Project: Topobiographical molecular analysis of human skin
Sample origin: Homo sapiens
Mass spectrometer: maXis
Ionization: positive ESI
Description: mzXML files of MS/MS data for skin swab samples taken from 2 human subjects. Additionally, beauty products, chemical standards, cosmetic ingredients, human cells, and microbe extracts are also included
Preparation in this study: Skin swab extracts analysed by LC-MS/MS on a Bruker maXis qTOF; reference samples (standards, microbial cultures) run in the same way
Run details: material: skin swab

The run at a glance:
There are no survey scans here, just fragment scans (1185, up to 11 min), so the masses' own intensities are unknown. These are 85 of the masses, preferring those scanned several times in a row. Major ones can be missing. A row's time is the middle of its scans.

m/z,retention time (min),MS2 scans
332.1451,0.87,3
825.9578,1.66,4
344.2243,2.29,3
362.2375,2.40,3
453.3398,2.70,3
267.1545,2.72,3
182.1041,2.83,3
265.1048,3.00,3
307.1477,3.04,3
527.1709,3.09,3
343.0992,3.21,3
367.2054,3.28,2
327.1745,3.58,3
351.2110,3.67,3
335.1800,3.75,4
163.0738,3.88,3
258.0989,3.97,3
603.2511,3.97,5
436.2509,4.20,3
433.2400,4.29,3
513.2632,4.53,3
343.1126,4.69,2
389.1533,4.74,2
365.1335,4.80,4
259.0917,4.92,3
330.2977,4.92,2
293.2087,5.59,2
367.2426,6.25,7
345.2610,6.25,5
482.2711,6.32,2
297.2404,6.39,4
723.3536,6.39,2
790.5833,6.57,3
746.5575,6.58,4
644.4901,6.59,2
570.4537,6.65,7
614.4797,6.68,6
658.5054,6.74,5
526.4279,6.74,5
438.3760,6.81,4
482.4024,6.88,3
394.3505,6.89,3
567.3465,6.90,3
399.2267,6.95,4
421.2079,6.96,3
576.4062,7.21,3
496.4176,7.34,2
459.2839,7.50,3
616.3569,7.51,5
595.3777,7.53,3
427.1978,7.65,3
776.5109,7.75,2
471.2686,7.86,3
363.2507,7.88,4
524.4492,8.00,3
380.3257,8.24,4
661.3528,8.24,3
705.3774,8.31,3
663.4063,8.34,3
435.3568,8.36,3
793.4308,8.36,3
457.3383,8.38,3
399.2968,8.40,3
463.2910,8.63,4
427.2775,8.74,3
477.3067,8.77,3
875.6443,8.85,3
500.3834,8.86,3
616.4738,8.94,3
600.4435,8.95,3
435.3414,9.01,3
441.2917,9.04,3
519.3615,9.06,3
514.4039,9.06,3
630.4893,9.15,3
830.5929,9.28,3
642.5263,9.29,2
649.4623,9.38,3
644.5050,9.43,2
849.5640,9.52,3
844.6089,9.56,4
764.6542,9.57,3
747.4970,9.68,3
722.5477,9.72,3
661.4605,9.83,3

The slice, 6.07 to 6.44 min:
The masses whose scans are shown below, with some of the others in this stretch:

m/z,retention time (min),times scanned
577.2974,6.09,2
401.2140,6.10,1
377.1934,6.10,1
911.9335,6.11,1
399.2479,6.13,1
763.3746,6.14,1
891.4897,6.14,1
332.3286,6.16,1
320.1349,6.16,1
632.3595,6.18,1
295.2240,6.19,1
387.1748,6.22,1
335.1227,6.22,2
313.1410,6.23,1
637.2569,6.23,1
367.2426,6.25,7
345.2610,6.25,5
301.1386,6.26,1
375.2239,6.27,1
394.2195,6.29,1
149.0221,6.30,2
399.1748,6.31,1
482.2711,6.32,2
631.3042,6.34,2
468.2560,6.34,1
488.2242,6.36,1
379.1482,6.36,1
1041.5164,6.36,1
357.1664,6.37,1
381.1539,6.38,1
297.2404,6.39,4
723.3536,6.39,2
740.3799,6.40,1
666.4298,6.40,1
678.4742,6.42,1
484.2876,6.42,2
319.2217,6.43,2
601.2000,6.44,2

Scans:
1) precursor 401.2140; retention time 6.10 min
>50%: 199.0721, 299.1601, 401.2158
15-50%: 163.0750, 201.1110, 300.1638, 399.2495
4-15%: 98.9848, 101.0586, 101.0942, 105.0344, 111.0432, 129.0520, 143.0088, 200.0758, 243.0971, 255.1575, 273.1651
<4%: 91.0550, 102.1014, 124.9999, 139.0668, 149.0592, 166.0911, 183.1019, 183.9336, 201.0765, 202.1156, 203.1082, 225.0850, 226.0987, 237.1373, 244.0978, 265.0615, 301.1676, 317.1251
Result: Assigned product ions: 299.1601 C19H23O3+, 201.1110 C10H17O4+, 199.0721 C13H11O2+, 163.0750 C10H11O2+, 111.0432 C6H7O2+, 105.0344 C7H5O+. Tentatively (AA-BD)2 cylic, O=C1CCCCC(=O)OCCCCOC(=O)CCCCC(=O)OCCCCO1 (C20H32O8, [M+H]+). Confidence 0.59.
Chance of each structure for C20H32O8 [M+H]+: (AA-BD)2 cylic, O=C1CCCCC(=O)OCCCCOC(=O)CCCCC(=O)OCCCCO1 0.59 | not listed 0.41

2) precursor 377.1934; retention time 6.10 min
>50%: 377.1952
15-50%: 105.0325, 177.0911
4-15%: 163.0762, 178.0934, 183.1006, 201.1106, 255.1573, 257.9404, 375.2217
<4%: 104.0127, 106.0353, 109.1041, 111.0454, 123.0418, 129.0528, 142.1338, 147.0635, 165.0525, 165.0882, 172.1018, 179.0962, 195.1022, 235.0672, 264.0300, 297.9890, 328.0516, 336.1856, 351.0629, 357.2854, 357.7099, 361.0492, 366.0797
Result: Ion C16H34NaO6S+, likely [M+Na]+ of C16H34O6S; structure open. A better scan would help confirm this. Confidence 0.72.
Chance of each structure for C16H34O6S [M+Na]+: 2-(2-dodecoxyethoxy)ethyl hydrogen sulfate, CCCCCCCCCCCCOCCOCCOS(=O)(=O)O 0.33 | not listed 0.67

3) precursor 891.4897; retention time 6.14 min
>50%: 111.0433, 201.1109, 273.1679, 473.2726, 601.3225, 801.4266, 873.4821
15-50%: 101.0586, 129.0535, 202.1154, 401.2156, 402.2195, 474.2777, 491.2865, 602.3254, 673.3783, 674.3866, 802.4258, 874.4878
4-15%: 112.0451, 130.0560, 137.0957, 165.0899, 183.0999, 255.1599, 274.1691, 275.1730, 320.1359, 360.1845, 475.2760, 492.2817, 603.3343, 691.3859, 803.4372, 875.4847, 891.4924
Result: Fragment formulas: 801.4266 C40H65O16+, 273.1679 C14H25O5+. Ion formula probably C44H75O18+. Confidence 0.59.

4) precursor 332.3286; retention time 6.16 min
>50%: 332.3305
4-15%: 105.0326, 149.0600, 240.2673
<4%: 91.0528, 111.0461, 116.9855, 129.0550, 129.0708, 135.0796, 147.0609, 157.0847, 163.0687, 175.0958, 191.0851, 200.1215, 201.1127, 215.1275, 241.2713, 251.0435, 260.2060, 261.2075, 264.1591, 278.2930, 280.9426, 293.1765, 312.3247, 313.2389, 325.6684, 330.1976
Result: Ion formula probably C23H42N+. A better scan would help confirm this.

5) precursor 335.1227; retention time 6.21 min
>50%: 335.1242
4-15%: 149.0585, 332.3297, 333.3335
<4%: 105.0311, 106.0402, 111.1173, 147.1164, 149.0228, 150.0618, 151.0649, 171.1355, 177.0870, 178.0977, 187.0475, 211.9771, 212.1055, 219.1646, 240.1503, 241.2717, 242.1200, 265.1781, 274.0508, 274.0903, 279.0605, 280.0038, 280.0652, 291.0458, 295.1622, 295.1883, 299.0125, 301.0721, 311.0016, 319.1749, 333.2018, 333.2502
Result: Ion formula probably C19H20NaO4+. This ion alone may not settle the call.

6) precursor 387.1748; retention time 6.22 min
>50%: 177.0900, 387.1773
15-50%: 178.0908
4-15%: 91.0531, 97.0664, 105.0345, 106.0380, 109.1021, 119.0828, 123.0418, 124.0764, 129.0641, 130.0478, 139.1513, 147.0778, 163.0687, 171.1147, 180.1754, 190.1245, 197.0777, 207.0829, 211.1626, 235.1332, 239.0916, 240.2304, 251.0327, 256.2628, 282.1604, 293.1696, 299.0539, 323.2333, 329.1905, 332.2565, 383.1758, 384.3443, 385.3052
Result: Ion C20H28NaO6+, likely [M+Na]+ of C20H28O6; structure open. This ion alone may not settle the call. Confidence 0.77.

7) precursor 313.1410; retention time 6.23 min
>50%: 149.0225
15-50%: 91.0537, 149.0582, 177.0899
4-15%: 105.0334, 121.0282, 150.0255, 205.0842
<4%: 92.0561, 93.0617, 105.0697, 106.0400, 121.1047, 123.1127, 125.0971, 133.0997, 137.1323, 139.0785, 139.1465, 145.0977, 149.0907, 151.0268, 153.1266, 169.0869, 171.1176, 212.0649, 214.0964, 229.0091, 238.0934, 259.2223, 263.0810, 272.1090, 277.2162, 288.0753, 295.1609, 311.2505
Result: Ion formula probably C19H21O4+. A better scan would help confirm this. Confidence 0.63.
Chance of each structure for C19H20O4 [M+H]+: Benzyl butyl phthalate, CCCCOC(=O)c1ccccc1C(=O)OCc1ccccc1 0.10 | not listed 0.90

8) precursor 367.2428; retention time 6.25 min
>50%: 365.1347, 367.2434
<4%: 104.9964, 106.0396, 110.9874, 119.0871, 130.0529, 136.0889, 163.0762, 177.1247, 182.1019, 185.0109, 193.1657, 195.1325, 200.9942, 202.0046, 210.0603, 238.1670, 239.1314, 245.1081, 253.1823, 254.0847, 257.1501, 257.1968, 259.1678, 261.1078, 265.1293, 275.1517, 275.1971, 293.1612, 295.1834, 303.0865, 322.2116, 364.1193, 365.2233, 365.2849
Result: Ion formula C19H36NaO5+; adduct and structure open. This ion alone may not settle the call.

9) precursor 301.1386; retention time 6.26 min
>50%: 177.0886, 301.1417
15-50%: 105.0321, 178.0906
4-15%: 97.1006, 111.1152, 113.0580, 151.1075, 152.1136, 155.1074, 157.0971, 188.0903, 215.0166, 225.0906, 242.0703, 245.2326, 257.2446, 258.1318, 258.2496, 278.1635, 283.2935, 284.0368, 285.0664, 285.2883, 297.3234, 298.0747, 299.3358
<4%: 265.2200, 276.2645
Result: Ion formula probably C16H22NaO4+. A better scan would help confirm this. Confidence 0.83.

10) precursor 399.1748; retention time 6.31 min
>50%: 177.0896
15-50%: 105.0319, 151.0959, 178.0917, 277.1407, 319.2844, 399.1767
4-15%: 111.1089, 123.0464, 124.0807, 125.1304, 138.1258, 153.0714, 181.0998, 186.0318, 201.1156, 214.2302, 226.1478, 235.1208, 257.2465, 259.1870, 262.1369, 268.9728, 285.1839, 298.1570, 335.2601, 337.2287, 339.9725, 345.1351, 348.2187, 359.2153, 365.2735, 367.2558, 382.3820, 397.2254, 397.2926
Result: Ion C21H28NaO6+, likely [M+Na]+ of C21H28O6; structure open. This ion alone may not settle the call. Confidence 0.88.

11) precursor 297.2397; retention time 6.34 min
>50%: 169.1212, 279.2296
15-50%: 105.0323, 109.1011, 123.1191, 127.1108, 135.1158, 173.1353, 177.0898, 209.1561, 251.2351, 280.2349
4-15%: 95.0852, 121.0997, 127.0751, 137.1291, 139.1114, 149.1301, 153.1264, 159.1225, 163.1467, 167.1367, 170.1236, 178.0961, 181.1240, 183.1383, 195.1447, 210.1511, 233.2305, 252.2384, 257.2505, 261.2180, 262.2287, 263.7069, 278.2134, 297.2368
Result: Ion C18H33O3+, likely [M+H]+ of C18H32O3; structure open. Confidence 0.79.

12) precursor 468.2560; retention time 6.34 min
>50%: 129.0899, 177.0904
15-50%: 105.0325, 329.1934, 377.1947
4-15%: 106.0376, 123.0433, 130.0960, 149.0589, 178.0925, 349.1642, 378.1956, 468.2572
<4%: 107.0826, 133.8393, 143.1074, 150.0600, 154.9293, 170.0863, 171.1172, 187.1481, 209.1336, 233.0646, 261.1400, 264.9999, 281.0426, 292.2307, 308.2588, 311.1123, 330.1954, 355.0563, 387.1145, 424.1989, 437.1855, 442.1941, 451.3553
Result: Fragment formulas: 177.0904 C11H13O2+, 129.0899 C7H13O2+, 105.0325 C7H5O+. Ion C24H38NO8+, likely [M+NH4]+ of C24H34O8; structure open. Confidence 0.85.

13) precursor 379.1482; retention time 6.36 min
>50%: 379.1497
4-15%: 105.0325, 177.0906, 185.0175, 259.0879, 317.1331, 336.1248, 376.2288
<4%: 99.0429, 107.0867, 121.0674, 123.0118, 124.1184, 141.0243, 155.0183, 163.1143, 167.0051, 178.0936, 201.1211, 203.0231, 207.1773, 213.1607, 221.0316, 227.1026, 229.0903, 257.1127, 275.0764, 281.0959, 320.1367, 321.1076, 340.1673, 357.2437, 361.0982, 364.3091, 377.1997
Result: Ion formula probably C21H24NaO5+. This ion alone may not settle the call.

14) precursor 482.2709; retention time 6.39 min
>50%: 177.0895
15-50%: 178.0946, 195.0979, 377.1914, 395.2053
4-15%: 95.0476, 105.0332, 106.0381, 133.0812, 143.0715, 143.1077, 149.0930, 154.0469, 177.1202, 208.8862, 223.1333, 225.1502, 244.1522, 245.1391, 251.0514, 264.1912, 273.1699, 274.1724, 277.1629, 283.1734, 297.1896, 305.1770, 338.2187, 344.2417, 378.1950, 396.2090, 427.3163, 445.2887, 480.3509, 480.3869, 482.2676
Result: Ion formula probably C25H40NO8+. A better scan would help confirm this. Confidence 0.70.

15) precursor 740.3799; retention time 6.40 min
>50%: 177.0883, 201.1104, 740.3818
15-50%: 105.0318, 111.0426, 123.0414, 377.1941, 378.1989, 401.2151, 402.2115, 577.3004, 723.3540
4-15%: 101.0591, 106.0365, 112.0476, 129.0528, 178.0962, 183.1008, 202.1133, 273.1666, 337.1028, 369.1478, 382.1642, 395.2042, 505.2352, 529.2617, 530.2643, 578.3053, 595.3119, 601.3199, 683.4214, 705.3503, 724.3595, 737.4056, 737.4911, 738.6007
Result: Peaks explained: 377.1941 C21H29O6+, 201.1104 C10H17O4+, 177.0883 C11H13O2+. Ion C37H58NO14+, likely [M+NH4]+ of C37H54O14; structure open. Confidence 0.86.

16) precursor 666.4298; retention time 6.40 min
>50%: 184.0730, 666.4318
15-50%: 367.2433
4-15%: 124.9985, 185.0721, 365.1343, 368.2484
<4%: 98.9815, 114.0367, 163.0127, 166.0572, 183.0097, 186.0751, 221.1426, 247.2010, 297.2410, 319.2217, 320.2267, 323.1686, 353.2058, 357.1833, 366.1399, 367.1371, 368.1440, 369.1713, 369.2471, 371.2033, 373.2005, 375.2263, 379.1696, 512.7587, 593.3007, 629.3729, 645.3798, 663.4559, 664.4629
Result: Ion formula probably C33H65NO10P+. A better scan would help confirm this. Confidence 0.71.

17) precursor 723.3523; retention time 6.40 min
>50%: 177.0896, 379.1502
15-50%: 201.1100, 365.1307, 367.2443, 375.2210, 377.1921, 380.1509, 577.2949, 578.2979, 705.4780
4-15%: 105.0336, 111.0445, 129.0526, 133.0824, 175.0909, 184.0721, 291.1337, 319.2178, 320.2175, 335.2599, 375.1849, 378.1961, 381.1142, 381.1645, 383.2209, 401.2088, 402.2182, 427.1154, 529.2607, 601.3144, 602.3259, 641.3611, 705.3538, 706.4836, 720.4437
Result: Comes out with scan 15, and together they fit one molecule, C37H54O14, as [M+NH4]+ there and [M+H]+ here. That would make the ion C37H55O14+.

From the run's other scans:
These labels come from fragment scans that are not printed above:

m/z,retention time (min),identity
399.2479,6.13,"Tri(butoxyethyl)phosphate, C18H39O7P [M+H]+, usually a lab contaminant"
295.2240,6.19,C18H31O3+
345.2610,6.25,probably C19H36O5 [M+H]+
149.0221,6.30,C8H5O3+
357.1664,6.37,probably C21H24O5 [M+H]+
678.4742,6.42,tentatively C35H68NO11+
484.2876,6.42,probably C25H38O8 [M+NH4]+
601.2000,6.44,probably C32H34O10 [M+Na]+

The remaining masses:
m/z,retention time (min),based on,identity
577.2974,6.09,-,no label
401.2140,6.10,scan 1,"tentatively (AA-BD)2 cylic, C20H32O8 [M+H]+, usually a lab contaminant"
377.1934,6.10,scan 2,probably C16H34O6S [M+Na]+
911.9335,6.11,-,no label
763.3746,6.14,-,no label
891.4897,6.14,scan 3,tentatively C44H75O18+
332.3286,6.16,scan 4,tentatively C23H42N+
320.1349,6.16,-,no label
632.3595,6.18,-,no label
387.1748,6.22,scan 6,probably C20H28O6 [M+Na]+
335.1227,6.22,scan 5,tentatively C19H20NaO4+
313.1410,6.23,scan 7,tentatively C19H21O4+
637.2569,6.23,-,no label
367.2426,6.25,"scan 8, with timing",probably [M+Na]+ of the molecule that gives 345.2610 (C19H36O5)
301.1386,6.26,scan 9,tentatively C16H22NaO4+
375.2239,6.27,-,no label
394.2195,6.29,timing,probably [M+NH4]+ of the molecule that gives 399.1748 (C21H28O6)
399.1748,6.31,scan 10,probably C21H28O6 [M+Na]+
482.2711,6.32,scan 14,tentatively C25H40NO8+
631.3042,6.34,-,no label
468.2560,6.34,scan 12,probably C24H34O8 [M+NH4]+
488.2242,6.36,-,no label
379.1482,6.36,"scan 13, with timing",probably [M+Na]+ of the molecule that gives 357.1664 (C21H24O5)
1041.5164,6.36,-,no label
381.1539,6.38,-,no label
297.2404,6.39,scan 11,probably C18H32O3 [M+H]+
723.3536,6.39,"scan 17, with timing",probably [M+H]+ of the molecule that gives 740.3799 (C37H54O14)
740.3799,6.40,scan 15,probably C37H54O14 [M+NH4]+
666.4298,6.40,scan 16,tentatively C33H65NO10P+
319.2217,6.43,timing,probably [M+Na]+ of the molecule that gives 297.2404 (C18H32O3)

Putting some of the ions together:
- At 6.25 min, 2 masses probably come from one molecule, C19H36O5: 345.2610 [M+H]+ and 367.2426 [M+Na]+.
- At 6.31 min, 2 masses probably come from one molecule, C21H28O6: 399.1748 [M+Na]+ and 394.2195 [M+NH4]+.
- At 6.37 min, 2 masses probably come from one molecule, C21H24O5: 357.1664 [M+H]+ and 379.1482 [M+Na]+.
- At 6.39 min, 2 masses probably come from one molecule, C18H32O3: 297.2404 [M+H]+ and 319.2217 [M+Na]+.
- At 6.40 min, 2 masses probably come from one molecule, C37H54O14: 740.3799 [M+NH4]+ and 723.3536 [M+H]+.